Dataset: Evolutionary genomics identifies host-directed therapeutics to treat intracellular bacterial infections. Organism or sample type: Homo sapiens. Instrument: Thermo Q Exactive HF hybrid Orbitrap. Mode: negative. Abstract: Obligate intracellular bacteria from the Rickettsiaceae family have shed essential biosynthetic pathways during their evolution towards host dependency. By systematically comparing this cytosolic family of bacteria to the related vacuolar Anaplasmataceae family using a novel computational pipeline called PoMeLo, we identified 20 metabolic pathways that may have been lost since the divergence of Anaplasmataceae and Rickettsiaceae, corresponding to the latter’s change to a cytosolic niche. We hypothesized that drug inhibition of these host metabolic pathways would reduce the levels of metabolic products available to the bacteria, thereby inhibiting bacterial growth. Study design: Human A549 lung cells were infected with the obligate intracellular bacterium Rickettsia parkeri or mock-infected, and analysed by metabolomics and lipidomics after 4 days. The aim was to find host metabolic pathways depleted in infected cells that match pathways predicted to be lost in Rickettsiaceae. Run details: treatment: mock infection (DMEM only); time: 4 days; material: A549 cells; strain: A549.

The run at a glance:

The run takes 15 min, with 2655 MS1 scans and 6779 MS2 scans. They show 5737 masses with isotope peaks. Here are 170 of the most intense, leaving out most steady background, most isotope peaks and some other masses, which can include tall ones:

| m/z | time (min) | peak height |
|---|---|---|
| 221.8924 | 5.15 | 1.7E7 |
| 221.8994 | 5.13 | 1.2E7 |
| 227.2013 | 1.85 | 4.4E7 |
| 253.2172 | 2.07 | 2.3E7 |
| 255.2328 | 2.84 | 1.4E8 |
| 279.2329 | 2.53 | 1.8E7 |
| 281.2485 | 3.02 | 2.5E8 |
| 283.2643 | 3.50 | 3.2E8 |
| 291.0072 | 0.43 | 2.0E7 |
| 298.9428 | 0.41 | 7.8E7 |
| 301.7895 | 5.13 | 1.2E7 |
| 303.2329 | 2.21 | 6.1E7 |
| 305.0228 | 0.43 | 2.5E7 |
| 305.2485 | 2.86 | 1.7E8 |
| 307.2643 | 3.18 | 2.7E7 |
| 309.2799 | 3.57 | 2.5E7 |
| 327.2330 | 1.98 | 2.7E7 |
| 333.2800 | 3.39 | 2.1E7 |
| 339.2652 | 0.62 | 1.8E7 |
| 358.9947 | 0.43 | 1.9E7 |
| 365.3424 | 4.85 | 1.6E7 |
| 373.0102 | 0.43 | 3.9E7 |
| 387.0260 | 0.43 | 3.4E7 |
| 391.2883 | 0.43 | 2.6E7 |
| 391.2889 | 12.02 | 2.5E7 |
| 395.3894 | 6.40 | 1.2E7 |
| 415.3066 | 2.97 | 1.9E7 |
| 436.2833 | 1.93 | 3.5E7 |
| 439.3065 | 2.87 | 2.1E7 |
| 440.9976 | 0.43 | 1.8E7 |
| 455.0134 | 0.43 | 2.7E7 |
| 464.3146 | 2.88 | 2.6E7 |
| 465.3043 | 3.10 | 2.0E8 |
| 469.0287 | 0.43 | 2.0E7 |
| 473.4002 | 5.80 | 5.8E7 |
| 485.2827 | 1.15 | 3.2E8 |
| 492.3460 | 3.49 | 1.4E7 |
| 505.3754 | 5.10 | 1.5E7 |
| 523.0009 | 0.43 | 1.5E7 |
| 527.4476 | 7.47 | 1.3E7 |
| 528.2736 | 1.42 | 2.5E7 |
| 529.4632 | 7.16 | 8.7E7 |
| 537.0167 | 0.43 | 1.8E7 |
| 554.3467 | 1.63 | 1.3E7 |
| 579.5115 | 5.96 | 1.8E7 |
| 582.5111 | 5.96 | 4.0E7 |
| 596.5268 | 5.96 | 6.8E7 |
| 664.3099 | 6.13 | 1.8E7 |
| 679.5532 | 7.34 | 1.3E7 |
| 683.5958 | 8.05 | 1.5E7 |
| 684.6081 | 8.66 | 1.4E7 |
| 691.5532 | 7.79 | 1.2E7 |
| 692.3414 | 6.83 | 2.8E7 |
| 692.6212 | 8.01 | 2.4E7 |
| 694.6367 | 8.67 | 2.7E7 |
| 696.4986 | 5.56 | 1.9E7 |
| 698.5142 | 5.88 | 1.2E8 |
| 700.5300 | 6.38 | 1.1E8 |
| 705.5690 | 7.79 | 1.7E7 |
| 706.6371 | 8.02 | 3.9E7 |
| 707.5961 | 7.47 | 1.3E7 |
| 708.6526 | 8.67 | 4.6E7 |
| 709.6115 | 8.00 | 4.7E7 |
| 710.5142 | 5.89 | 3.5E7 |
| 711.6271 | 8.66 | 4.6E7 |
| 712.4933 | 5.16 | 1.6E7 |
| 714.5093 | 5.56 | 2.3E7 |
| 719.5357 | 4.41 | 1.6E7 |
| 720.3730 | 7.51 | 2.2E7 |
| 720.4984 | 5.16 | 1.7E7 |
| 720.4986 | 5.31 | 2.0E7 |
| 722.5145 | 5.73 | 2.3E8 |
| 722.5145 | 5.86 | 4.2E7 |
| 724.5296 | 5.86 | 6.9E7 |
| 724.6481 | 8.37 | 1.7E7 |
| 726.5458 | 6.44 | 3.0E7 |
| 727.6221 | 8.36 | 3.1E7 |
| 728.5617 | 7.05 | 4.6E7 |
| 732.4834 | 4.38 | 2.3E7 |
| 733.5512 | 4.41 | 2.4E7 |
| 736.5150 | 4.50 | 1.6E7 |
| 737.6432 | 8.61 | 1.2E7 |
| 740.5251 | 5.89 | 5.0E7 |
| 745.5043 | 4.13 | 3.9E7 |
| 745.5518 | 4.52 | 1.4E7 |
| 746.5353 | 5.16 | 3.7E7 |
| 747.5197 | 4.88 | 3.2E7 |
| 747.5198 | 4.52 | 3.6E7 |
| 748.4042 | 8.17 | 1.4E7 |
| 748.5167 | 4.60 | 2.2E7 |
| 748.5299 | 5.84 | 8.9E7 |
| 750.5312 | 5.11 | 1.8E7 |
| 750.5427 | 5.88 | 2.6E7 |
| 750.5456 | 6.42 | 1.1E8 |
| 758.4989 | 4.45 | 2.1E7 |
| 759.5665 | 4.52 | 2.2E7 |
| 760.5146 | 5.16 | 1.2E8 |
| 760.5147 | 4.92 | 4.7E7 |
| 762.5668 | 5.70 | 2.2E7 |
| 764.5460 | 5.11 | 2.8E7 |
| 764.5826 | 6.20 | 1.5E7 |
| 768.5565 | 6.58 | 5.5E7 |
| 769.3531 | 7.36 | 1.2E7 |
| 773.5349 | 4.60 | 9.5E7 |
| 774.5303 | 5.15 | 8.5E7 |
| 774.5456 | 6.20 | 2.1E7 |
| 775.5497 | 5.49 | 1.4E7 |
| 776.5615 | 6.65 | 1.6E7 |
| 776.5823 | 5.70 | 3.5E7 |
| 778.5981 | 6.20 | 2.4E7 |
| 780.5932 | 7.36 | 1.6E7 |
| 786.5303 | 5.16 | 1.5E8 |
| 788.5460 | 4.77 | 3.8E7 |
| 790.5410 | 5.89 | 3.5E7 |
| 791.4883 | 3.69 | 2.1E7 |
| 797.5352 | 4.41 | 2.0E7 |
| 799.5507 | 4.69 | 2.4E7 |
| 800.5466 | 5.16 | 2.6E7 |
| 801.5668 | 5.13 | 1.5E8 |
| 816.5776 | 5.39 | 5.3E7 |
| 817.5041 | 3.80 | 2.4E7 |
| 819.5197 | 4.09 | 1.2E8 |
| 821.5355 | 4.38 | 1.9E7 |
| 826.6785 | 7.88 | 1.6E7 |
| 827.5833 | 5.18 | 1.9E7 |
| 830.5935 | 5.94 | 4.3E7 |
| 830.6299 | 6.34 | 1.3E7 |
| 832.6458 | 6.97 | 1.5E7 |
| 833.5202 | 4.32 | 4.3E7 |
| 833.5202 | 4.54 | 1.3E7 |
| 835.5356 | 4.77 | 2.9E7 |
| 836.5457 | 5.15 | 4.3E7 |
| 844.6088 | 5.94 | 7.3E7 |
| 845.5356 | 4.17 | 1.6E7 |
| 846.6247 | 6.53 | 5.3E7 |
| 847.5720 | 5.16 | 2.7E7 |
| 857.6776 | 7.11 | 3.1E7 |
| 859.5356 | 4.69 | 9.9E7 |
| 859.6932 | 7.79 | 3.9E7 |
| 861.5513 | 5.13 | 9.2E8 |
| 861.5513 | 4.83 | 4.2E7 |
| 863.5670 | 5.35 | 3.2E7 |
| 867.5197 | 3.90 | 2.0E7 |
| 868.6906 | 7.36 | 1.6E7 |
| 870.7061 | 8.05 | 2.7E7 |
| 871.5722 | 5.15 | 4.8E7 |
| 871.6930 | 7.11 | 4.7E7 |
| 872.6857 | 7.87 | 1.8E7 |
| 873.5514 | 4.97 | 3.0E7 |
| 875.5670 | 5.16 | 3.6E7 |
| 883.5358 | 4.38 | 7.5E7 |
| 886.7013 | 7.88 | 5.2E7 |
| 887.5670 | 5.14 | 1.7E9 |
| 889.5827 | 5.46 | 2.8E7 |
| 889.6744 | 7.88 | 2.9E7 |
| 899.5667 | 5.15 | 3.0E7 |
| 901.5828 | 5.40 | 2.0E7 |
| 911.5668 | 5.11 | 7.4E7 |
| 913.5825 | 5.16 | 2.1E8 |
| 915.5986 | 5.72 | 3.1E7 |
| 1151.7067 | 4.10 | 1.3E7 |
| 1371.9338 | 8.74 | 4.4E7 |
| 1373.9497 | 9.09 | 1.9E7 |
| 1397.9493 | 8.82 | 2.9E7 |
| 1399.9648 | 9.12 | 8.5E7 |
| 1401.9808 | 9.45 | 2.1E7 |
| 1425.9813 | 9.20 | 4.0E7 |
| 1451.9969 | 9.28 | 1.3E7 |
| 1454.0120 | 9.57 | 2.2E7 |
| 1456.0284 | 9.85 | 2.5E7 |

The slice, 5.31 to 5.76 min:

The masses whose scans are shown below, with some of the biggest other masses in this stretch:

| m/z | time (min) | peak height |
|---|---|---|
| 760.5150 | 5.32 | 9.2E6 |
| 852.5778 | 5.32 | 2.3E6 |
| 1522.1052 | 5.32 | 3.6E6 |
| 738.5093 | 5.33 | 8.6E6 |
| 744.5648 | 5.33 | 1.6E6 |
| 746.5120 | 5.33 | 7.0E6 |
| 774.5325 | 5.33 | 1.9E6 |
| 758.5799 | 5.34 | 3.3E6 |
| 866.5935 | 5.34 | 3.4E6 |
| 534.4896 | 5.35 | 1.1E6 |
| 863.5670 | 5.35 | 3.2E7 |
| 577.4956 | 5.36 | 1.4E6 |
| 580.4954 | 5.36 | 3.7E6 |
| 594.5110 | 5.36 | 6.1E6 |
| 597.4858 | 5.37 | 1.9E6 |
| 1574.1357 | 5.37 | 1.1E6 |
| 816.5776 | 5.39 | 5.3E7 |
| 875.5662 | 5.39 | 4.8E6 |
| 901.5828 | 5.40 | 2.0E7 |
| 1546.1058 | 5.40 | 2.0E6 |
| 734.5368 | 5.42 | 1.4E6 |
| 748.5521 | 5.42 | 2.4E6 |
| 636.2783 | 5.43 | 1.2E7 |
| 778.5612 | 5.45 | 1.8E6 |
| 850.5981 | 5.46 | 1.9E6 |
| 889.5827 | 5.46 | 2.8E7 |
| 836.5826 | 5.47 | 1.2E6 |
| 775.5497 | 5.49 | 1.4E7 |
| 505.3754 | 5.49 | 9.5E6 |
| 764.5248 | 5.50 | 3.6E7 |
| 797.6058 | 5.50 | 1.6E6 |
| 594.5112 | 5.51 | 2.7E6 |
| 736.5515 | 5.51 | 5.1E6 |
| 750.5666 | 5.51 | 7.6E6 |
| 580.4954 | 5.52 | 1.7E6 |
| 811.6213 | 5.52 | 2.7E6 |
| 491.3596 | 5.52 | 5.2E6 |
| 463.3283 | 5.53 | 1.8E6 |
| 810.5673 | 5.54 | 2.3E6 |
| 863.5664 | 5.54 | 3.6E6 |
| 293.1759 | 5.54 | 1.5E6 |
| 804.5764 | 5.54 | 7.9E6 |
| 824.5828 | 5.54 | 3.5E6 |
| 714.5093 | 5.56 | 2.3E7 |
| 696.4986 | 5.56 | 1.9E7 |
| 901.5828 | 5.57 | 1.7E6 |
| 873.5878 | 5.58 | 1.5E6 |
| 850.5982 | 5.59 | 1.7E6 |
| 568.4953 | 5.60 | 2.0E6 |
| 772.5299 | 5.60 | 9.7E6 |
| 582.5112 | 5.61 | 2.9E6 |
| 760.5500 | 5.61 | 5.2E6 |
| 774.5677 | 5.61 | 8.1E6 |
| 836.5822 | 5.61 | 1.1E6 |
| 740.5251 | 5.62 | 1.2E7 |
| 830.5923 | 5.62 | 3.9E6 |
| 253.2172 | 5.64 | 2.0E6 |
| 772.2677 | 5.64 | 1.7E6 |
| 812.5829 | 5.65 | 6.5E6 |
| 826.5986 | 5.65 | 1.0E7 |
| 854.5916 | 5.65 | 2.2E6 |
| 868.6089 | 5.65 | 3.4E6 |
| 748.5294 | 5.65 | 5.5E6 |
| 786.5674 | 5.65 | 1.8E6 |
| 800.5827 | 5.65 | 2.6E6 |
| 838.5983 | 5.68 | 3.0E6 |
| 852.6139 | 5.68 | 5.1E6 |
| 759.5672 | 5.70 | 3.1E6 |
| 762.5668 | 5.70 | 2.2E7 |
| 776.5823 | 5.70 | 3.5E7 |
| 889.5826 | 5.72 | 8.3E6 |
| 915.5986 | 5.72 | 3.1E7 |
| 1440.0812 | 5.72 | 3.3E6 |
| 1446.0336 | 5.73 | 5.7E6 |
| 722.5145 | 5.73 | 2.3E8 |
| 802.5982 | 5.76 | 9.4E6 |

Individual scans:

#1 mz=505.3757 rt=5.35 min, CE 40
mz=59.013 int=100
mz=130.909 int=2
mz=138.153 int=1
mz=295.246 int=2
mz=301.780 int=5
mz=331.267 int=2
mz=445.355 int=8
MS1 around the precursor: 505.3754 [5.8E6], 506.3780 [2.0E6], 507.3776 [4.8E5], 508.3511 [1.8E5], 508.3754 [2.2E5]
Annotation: Tentative composition C27H53O8-. This scan alone may not settle the call.

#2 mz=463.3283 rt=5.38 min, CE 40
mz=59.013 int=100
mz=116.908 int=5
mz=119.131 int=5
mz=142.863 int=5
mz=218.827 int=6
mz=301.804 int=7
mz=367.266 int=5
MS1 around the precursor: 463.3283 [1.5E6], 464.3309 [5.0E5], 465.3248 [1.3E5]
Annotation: Tentative composition C24H47O8-.

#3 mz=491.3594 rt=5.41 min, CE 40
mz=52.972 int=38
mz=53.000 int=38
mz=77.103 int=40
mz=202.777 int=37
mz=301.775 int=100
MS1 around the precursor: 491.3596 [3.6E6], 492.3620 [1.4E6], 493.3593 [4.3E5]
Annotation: Tentative composition C26H51O8-. This scan alone may not settle the call. Some main peaks are unassigned, so the spectrum may be mixed.

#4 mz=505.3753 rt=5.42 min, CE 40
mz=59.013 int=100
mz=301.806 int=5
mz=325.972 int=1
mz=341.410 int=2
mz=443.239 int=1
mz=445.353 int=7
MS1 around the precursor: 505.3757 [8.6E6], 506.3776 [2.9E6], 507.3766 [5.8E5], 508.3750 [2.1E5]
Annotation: Tentative composition C27H53O8-. This scan alone may not settle the call.

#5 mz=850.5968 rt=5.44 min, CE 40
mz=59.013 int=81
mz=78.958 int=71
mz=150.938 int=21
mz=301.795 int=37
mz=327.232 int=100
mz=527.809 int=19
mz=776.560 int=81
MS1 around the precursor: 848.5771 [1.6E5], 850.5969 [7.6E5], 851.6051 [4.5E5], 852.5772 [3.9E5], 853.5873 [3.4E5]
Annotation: A weak lead: PC O-38:6, C46H82NO7P, [M+CH3COO]-. This scan alone may not settle the call. (p = 0.54).
Peak assignments: 776.560: C45H79NO7P- loss of C3H6O2; 327.232: C22H31O2-; 78.958: O3P-

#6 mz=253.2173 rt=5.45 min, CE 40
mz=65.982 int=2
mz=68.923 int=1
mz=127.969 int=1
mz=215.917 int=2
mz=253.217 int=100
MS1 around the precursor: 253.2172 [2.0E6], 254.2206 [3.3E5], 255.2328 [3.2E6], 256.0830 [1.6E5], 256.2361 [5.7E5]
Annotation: Tentative composition C16H29O2-. This scan alone may not settle the call.

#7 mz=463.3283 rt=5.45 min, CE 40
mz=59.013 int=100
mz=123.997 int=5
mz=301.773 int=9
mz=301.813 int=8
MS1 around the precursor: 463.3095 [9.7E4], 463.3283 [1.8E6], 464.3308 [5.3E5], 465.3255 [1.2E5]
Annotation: Tentative composition C24H47O8-. This scan alone may not settle the call.

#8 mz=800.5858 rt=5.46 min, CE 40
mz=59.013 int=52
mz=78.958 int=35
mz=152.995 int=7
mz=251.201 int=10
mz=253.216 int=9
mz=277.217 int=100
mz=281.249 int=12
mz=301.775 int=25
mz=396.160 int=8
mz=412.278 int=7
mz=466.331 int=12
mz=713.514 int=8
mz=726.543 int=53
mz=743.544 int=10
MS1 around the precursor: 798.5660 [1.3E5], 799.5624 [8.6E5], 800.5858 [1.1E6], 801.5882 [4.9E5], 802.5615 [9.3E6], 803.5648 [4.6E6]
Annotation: C44H83NO9P-; most likely C42H80NO7P as [M+CH3COO]-. No structure assigned. (p = 0.81). Likely class: Glycerophospholipids. This scan alone may not settle the call.
Peak assignments: 743.544: C41H78NO8P-•; 726.543: C41H77NO7P- loss of C3H6O2; 466.331: C23H49NO6P-; 281.249: C18H33O2-; 277.217: C18H29O2-; 251.201: C16H27O2-

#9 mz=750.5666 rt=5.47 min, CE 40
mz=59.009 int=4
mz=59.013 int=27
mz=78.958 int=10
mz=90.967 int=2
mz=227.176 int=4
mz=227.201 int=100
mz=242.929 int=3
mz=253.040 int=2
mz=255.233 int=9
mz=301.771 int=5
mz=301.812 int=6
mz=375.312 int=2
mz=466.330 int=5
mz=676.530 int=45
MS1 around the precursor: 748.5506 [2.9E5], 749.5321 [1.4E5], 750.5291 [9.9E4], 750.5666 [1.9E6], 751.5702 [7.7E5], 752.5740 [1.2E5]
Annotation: No confident formula. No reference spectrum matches.

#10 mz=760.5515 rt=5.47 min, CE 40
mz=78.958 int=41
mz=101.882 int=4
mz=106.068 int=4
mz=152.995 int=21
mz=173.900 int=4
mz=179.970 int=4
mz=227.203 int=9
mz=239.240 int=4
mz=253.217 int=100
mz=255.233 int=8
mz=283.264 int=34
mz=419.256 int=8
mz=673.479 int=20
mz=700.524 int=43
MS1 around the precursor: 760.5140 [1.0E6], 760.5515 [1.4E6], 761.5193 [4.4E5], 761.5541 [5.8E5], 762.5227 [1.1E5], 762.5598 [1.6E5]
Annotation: C41H79NO9P-; most likely C40H78NO7P as [M+HCOO]-. No structure assigned. (p = 0.89). Likely class: Glycerophospholipids.
Peak assignments: 673.479: C37H70O8P- loss of C4H9NO; 419.256: C21H40O6P-; 283.264: C18H35O2-; 255.233: C16H31O2-; 253.217: C16H29O2-; 179.970: C3H3NO6P-; 152.995: C3H6O5P-

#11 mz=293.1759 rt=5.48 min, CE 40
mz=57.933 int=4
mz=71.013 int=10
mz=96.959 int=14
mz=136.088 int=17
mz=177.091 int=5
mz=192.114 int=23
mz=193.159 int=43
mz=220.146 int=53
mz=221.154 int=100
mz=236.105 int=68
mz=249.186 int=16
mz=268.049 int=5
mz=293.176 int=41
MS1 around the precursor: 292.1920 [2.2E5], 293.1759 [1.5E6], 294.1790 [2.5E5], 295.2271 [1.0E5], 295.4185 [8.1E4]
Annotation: Mass differences fit CO2 to 249.186. Candidate ion formulas, none certain: C17H25O4-, score 0.85. Assuming C17H25O4-: assigned product ions: 249.186 C16H25O2-, 221.154 C14H21O2-, 193.159 C13H21O-, 177.091 C11H13O2-. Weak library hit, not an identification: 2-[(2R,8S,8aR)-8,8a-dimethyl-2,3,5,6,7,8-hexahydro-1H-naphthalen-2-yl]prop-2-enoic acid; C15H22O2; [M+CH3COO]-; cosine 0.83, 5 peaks.

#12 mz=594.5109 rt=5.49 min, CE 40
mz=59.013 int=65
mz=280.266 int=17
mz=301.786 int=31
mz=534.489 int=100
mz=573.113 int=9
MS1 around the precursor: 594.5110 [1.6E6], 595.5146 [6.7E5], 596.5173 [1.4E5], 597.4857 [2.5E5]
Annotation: Tentative composition C36H68NO5-.

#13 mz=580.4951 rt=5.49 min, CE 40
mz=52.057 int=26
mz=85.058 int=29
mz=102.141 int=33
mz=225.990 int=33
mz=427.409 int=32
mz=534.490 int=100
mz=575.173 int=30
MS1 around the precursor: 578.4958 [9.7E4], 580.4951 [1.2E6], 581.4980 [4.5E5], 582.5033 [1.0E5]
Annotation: Tentative composition C35H66NO5-. Some main peaks are unassigned, so the spectrum may be mixed.

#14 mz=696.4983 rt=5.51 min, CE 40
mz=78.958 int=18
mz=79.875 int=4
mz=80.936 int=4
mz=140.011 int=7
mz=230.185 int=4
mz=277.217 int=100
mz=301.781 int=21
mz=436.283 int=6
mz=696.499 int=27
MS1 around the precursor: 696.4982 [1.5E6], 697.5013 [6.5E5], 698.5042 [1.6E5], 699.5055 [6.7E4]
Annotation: C39H71NO7P-; most likely C39H72NO7P as [M-H]-. No structure assigned. (p = 0.98). Likely class: Glycerophospholipids.
Peak assignments: 696.499: C39H71NO7P- precursor; 436.283: C21H43NO6P-; 277.217: C18H29O2-; 140.011: C2H7NO4P-; 78.958: O3P-

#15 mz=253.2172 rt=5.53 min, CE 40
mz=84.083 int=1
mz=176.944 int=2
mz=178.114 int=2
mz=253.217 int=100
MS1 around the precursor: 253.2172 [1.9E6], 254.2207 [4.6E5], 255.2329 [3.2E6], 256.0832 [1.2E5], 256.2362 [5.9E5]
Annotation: Tentative composition C16H29O2-. This scan alone may not settle the call.

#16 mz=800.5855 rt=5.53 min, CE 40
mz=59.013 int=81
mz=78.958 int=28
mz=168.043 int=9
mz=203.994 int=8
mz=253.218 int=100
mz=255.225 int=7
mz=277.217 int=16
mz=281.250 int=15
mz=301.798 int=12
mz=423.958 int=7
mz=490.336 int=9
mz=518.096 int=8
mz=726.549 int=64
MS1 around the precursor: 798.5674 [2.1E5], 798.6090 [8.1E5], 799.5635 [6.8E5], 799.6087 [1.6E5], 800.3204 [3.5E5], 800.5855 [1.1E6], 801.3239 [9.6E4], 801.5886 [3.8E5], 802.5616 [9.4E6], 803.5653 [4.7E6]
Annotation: Composition C44H83NO9P-; not identified further. This scan alone may not settle the call.

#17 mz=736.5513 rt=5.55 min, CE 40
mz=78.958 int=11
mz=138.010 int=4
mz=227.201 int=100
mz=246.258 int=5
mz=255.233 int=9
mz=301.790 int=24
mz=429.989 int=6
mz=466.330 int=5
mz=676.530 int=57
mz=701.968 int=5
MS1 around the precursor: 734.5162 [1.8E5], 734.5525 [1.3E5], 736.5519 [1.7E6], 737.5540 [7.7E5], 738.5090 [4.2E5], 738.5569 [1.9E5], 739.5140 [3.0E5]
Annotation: A weak lead: PC O-30:0, C38H78NO7P, [M+HCOO]-. (p = 0.69).
Peak assignments: 676.530: C37H75NO7P- loss of C2H4O2; 466.330: C23H49NO6P-; 255.233: C16H31O2-; 227.201: C14H27O2-

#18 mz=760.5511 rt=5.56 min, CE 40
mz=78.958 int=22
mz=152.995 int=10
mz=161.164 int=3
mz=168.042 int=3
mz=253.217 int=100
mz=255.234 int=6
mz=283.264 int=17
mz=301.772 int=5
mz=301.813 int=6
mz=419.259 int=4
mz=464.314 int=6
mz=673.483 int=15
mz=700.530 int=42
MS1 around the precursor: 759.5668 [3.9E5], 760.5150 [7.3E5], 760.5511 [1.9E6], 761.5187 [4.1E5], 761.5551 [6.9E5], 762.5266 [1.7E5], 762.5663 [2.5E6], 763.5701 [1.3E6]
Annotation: C41H79NO9P-; most likely C40H78NO7P as [M+HCOO]-. No structure assigned. (p = 0.90). Likely class: Glycerophospholipids.
Peak assignments: 700.530: C39H75NO7P- loss of C2H4O2; 673.483: C40H68NO5P-•; 464.314: C23H47NO6P-; 283.264: C18H35O2-; 253.217: C16H29O2-; 152.995: C3H6O5P-

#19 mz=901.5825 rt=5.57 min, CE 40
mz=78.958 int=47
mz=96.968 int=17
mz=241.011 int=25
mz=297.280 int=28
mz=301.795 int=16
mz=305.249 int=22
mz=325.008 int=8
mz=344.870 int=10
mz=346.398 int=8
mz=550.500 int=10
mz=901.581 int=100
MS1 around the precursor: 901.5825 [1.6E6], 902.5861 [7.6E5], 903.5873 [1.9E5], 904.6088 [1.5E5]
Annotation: Lipid: PI 19:0_20:3 (C48H87O13P, [M-H]-). Chain lengths come from the fragments; sn-positions and double-bond positions are open.
Peak assignments: 901.581: C48H86O13P- precursor; 305.249: C20H33O2-; 297.280: C19H37O2-; 241.011: C6H10O8P-

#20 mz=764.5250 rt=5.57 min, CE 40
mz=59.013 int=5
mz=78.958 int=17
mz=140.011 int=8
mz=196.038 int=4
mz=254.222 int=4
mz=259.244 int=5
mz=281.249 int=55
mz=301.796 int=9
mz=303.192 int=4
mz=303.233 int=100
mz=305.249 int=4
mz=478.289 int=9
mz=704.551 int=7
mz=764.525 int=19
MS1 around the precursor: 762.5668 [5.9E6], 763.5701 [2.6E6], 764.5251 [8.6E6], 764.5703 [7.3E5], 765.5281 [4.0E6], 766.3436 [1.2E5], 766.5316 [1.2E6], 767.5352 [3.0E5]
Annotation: The fragments point to phosphatidylethanolamine: PE 18:1_20:4, C43H76NO8P, [M-H]-. Chain lengths come from the fragments; sn-positions and double-bond positions are open.
Peak assignments: 764.525: C43H75NO8P- precursor; 303.233: C20H31O2-; 281.249: C18H33O2-; 59.013: C2H3O2-

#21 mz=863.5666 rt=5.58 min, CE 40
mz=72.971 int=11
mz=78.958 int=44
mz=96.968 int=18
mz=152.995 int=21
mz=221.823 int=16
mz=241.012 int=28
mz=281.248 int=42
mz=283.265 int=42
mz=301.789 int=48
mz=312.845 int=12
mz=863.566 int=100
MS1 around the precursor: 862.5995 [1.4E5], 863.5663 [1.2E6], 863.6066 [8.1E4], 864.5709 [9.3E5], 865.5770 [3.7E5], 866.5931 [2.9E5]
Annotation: phosphatidylinositol; PI 18:0_18:1; C45H85O13P; [M-H]-. Chain lengths come from the fragments; sn-positions and double-bond positions are open.
Peak assignments: 863.566: C45H84O13P- precursor; 281.248: C18H33O2-; 241.012: C6H10O8P-; 152.995: C3H6O5P-

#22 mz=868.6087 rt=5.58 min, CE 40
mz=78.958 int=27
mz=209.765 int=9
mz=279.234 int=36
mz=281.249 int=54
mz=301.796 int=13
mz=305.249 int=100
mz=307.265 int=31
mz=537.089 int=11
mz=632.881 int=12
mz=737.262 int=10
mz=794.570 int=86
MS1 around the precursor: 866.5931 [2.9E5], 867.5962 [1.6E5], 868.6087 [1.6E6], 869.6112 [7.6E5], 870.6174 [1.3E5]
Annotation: Level 3: PC 38:4 | C46H84NO8P | [M+CH3COO]-. Only the total of carbons and double bonds is known.
Peak assignments: 794.570: C45H81NO8P- loss of C3H6O2; 305.249: C20H33O2-; 281.249: C18H33O2-; 279.234: C18H31O2-; 78.958: O3P-

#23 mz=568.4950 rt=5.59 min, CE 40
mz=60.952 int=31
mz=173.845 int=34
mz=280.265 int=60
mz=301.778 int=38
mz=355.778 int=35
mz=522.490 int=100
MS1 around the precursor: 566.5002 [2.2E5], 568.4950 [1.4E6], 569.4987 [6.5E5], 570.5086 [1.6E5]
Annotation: Tentative composition C34H66NO5-. (p = 0.85). Likely class: Sphingolipids.
Peak assignments: 522.490: C33H64NO3- loss of CH2O2; 280.265: C18H34NO-

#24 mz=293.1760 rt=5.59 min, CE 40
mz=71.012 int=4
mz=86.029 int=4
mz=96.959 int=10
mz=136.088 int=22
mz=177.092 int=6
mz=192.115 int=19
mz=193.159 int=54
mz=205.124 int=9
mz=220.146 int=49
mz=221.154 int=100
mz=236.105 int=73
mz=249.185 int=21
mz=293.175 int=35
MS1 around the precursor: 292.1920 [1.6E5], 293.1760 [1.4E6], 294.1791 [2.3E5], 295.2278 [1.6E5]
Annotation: The ion is best explained as C17H25O4-.
Peak assignments: 293.175: C17H25O4- precursor; 249.185: C16H25O2- loss of CO2; 236.105: C13H16O4-•; 221.154: C14H21O2- loss of C3H4O2; 220.146: C14H20O2-•; 205.124: C13H17O2- loss of C4H8O2; 193.159: C13H21O-; 192.115: C12H16O2-•; 177.092: C11H13O2-; 136.088: C9H12O-•

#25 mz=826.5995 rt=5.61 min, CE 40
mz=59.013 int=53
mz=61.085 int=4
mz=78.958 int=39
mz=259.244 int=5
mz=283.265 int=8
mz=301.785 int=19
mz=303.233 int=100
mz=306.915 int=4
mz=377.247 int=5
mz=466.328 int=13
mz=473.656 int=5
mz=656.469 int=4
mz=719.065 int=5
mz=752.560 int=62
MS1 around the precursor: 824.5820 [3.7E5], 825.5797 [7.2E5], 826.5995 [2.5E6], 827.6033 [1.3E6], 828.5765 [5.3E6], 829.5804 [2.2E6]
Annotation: C46H85NO9P-; most likely C44H82NO7P as [M+CH3COO]-. No structure assigned. (p = 0.94). Likely class: Glycerophospholipids.
Peak assignments: 752.560: C43H79NO7P- loss of C3H6O2; 377.247: C26H33O2-; 303.233: C20H31O2-; 283.265: C18H35O2-

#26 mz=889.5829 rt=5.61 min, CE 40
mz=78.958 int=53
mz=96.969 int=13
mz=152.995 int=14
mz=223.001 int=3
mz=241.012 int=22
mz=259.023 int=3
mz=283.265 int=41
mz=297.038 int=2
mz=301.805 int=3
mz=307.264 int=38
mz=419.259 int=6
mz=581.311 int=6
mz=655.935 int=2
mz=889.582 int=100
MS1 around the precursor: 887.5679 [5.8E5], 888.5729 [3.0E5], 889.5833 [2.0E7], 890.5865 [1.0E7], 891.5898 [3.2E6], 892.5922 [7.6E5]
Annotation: The fragments point to phosphatidylinositol: PI 18:0_20:2, C47H87O13P, [M-H]-. Double-bond positions are not determined.
Peak assignments: 889.582: C47H86O13P- precursor; 581.311: C27H50O11P-; 419.259: C28H35O3-; 307.264: C20H35O2-; 283.265: C18H35O2-; 241.012: C6H10O8P-; 223.001: C6H8O7P-; 152.995: C3H6O5P-; 96.969: H2O4P-

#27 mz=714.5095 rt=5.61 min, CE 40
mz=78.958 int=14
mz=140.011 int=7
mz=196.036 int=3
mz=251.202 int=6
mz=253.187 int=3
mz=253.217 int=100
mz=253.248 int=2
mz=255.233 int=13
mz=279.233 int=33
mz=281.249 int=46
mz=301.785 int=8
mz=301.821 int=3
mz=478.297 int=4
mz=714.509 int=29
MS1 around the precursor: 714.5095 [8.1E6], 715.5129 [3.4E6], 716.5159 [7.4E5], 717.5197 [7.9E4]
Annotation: phosphatidylethanolamine; PE 16:1_18:1; C39H74NO8P; [M-H]-.
Peak assignments: 714.509: C39H73NO8P- precursor; 281.249: C18H33O2-; 279.233: C18H31O2-; 255.233: C16H31O2-; 253.217: C16H29O2-; 251.202: C16H27O2-; 140.011: C2H7NO4P-

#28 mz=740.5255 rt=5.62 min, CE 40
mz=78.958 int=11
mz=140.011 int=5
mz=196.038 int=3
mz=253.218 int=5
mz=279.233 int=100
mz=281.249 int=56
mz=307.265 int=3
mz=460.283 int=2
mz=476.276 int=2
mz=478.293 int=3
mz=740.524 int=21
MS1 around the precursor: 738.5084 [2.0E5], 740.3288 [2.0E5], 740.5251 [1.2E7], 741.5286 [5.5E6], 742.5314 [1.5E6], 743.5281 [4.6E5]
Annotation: PE 18:1_18:2, C41H76NO8P, [M-H]-; phosphatidylethanolamine by its class-specific fragments.
Peak assignments: 740.524: C41H75NO8P- precursor; 281.249: C18H33O2-; 279.233: C18H31O2-; 253.218: C16H29O2-

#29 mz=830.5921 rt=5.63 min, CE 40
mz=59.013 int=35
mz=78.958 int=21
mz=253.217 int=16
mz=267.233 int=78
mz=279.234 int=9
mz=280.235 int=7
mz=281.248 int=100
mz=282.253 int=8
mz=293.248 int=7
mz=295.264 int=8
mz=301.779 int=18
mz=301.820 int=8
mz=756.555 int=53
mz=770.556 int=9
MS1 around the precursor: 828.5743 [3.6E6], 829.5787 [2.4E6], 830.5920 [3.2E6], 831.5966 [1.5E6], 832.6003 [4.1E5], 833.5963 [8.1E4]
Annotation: The fragments point to phosphatidylcholine: PC 17:1_18:1, C43H82NO8P, [M+CH3COO]-.
Peak assignments: 756.555: C42H79NO8P- loss of C3H6O2; 295.264: C19H35O2-; 293.248: C19H33O2-; 281.248: C18H33O2-; 267.233: C17H31O2-; 253.217: C16H29O2-

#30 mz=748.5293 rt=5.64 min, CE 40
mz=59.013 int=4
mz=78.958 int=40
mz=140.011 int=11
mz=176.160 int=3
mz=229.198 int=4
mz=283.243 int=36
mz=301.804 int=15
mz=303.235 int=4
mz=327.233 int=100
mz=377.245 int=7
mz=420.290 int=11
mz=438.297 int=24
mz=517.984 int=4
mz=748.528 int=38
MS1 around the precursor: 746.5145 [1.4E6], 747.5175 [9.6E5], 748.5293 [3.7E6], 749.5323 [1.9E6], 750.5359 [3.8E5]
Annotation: A weak lead: PE O-38:6, C43H76NO7P, [M-H]-. (p = 0.55).
Peak assignments: 748.528: C43H75NO7P- precursor; 438.297: C21H45NO6P-; 327.233: C22H31O2-; 283.243: C21H31-; 140.011: C2H7NO4P-

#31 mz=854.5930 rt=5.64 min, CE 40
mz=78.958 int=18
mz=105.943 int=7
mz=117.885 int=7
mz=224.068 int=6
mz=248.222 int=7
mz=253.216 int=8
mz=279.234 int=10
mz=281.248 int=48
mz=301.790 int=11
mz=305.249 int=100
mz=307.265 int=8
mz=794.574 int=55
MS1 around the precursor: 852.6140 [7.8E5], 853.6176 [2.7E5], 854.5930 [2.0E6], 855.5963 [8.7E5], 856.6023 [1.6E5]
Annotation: Appears at about the same time as scan 22, and the two masses fit one molecule, C46H84NO8P, as [M+CH3COO]- there and [M+HCOO]- here. Fragments are those of a phosphatidylcholine. Mass fits PC 18:1_20:3, C46H84NO8P, as [M+HCOO]-.
Peak assignments: 305.249: C20H33O2-; 281.248: C18H33O2-; 248.222: C13H30NO3-; 224.068: C7H15NO5P-

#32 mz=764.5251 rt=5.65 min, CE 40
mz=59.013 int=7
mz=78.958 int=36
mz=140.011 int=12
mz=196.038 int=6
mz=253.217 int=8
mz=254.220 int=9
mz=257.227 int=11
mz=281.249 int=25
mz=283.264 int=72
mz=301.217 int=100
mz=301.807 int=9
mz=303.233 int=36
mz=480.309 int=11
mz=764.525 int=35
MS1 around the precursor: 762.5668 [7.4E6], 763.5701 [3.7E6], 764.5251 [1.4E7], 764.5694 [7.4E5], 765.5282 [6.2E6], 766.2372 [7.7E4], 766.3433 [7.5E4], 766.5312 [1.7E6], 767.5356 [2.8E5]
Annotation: Level 3: PE 38:5 | C43H76NO8P | [M-H]-.
Peak assignments: 764.525: C43H75NO8P- precursor; 480.309: C23H47NO7P-; 303.233: C20H31O2-; 301.217: C20H29O2-; 283.264: C18H35O2-; 257.227: C19H29-; 253.217: C16H29O2-; 196.038: C5H11NO5P-; 140.011: C2H7NO4P-

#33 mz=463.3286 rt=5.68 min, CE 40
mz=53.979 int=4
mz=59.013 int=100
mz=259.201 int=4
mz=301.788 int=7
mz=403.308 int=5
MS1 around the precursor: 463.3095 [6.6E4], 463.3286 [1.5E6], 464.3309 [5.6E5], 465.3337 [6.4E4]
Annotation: Tentative composition C24H47O8-. This scan alone may not settle the call.

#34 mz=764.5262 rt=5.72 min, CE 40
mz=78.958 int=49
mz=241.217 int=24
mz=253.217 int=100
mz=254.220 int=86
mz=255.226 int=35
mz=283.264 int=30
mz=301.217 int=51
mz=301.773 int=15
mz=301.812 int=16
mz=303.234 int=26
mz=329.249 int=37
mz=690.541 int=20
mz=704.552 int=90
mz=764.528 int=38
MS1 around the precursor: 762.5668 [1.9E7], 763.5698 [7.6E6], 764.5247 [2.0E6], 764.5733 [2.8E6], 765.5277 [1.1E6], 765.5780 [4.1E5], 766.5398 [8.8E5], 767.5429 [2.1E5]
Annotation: [M-H]- of PE 38:5, C43H76NO8P. The spectrum may be mixed.

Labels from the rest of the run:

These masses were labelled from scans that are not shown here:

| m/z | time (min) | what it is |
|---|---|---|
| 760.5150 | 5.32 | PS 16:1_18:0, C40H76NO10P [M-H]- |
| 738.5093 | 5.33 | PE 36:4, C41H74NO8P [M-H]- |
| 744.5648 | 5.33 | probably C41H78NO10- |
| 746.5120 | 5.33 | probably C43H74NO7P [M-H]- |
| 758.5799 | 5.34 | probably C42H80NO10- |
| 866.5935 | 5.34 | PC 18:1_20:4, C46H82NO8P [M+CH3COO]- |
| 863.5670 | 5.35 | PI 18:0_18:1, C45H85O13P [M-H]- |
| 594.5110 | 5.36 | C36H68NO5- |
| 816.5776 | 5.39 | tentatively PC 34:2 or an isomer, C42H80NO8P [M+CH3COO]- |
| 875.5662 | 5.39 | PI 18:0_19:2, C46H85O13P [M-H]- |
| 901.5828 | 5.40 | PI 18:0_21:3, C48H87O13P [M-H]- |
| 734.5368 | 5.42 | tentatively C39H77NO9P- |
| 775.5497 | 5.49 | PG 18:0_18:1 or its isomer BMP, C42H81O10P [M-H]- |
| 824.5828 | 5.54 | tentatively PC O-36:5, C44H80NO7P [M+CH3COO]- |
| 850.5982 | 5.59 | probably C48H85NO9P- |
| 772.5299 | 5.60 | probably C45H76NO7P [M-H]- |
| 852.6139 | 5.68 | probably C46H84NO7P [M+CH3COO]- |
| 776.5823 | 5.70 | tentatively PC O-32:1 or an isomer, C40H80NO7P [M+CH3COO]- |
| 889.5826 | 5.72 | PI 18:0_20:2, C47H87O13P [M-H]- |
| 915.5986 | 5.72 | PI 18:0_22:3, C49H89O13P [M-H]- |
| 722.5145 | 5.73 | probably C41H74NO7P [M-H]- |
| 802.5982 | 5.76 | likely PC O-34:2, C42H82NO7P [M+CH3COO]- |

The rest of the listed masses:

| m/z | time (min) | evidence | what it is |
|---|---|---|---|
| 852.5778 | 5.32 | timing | probably [M+HCOO]- of the molecule that gives 866.5935 (PC 18:1_20:4) |
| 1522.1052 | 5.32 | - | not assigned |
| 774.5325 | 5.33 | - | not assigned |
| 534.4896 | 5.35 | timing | probably [M-H]- of the molecule that gives 594.5110 (C34H65NO3) |
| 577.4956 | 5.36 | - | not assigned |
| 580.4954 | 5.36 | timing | probably [M+HCOO]- of the molecule that gives 594.5110 (C34H65NO3) |
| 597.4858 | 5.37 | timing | probably [M+NO3]- of the molecule that gives 594.5110 (C34H65NO3) |
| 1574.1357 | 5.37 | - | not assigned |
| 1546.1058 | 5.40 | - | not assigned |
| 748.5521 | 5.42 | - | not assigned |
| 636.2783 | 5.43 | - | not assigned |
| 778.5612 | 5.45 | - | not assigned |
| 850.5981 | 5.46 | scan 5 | tentatively PC O-38:6, C46H82NO7P [M+CH3COO]- |
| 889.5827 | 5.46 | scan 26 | PI 18:0_20:2, C47H87O13P [M-H]- |
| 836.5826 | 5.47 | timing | probably [M+HCOO]- of the molecule that gives 850.5981 (tentatively PC O-38:6) |
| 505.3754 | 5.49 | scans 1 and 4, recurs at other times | tentatively C27H53O8- (perhaps background, or a peak's tail) |
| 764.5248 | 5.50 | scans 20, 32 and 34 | PE 18:1_20:4, C43H76NO8P [M-H]- |
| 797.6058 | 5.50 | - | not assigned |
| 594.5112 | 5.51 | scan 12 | tentatively C36H68NO5- |
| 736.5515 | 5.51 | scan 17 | tentatively PC O-30:0, C38H78NO7P [M+HCOO]- |
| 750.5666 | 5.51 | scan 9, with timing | probably [M+CH3COO]- of the molecule that gives 736.5515 (tentatively PC O-30:0) |
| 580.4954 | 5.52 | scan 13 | tentatively C35H66NO5- (the spectrum may be mixed) |
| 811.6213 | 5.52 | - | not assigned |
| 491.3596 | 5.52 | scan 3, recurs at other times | tentatively C26H51O8- (the spectrum may be mixed) (perhaps background, or a peak's tail) |
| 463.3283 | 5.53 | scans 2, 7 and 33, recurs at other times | tentatively C24H47O8- (perhaps background, or a peak's tail) |
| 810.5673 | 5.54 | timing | probably [M+HCOO]- of the molecule that gives 824.5828 (tentatively PC O-36:5) |
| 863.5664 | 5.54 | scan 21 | PI 18:0_18:1, C45H85O13P [M-H]- |
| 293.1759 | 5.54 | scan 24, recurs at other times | C17H25O4- (perhaps background, or a peak's tail) |
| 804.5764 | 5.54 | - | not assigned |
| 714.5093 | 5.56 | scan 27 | PE 16:1_18:1, C39H74NO8P [M-H]- |
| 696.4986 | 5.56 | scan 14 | probably C39H72NO7P [M-H]- |
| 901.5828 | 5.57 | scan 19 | PI 19:0_20:3, C48H87O13P [M-H]- |
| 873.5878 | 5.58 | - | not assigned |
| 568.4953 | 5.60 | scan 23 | tentatively C34H66NO5- |
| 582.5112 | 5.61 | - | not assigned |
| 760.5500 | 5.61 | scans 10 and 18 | probably C40H78NO7P [M+HCOO]- |
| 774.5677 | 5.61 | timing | probably [M+CH3COO]- of the molecule that gives 760.5500 (C40H78NO7P) |
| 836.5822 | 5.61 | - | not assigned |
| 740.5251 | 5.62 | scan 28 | PE 18:1_18:2, C41H76NO8P [M-H]- |
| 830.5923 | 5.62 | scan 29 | PC 17:1_18:1, C43H82NO8P [M+CH3COO]- |
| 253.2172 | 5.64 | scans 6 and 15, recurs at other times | tentatively C16H29O2- (perhaps background, or a peak's tail) |
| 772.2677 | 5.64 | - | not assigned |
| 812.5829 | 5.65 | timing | probably [M+HCOO]- of the molecule that gives 826.5986 (C44H82NO7P) |
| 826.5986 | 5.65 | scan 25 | probably C44H82NO7P [M+CH3COO]- |
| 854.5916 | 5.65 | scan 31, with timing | probably [M+HCOO]- of the molecule that gives 868.6089 (PC 38:4) |
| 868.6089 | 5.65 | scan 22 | PC 38:4, C46H84NO8P [M+CH3COO]- |
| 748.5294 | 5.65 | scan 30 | tentatively PE O-38:6, C43H76NO7P [M-H]- |
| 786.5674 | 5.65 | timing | probably [M+HCOO]- of the molecule that gives 800.5827 (C42H80NO7P) |
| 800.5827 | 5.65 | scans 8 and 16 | probably C42H80NO7P [M+CH3COO]- |
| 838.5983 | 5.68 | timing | probably [M+HCOO]- of the molecule that gives 852.6139 (C46H84NO7P) |
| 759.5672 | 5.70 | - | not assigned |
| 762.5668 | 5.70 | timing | probably [M+HCOO]- of the molecule that gives 776.5823 (tentatively PC O-32:1 or an isomer) |
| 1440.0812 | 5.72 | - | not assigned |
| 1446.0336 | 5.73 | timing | probably [2M-H]- of the molecule that gives 722.5145 (C41H74NO7P) |

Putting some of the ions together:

- At 5.34 min, 2 masses probably come from one molecule, PC 18:1_20:4 (C46H82NO8P): 866.5935 [M+CH3COO]- and 852.5778 [M+HCOO]-.
- At 5.36 min, 4 masses probably come from one molecule, C34H65NO3: 594.5110 [M+CH3COO]-, 534.4896 [M-H]-, 580.4954 [M+HCOO]- and 597.4858 [M+NO3]-.
- At 5.46 min, 2 masses probably come from one molecule, tentatively PC O-38:6 (C46H82NO7P): 850.5981 [M+CH3COO]- and 836.5826 [M+HCOO]-.
- At 5.51 min, 2 masses probably come from one molecule, tentatively PC O-30:0 (C38H78NO7P): 736.5515 [M+HCOO]- and 750.5666 [M+CH3COO]-.
- At 5.54 min, 2 masses probably come from one molecule, tentatively PC O-36:5 (C44H80NO7P): 824.5828 [M+CH3COO]- and 810.5673 [M+HCOO]-.
- At 5.61 min, 2 masses probably come from one molecule, C40H78NO7P: 760.5500 [M+HCOO]- and 774.5677 [M+CH3COO]-.
- At 5.65 min, 2 masses probably come from one molecule, PC 38:4 (C46H84NO8P): 868.6089 [M+CH3COO]- and 854.5916 [M+HCOO]-.
- At 5.65 min, 2 masses probably come from one molecule, C44H82NO7P: 826.5986 [M+CH3COO]- and 812.5829 [M+HCOO]-.
- At 5.65 min, 2 masses probably come from one molecule, C42H80NO7P: 800.5827 [M+CH3COO]- and 786.5674 [M+HCOO]-.
- At 5.68 min, 2 masses probably come from one molecule, C46H84NO7P: 852.6139 [M+CH3COO]- and 838.5983 [M+HCOO]-.
- At 5.70 min, 2 masses probably come from one molecule, tentatively PC O-32:1 or an isomer (C40H80NO7P): 776.5823 [M+CH3COO]- and 762.5668 [M+HCOO]-.
- At 5.73 min, 2 masses probably come from one molecule, C41H74NO7P: 722.5145 [M-H]- and 1446.0336 [2M-H]-.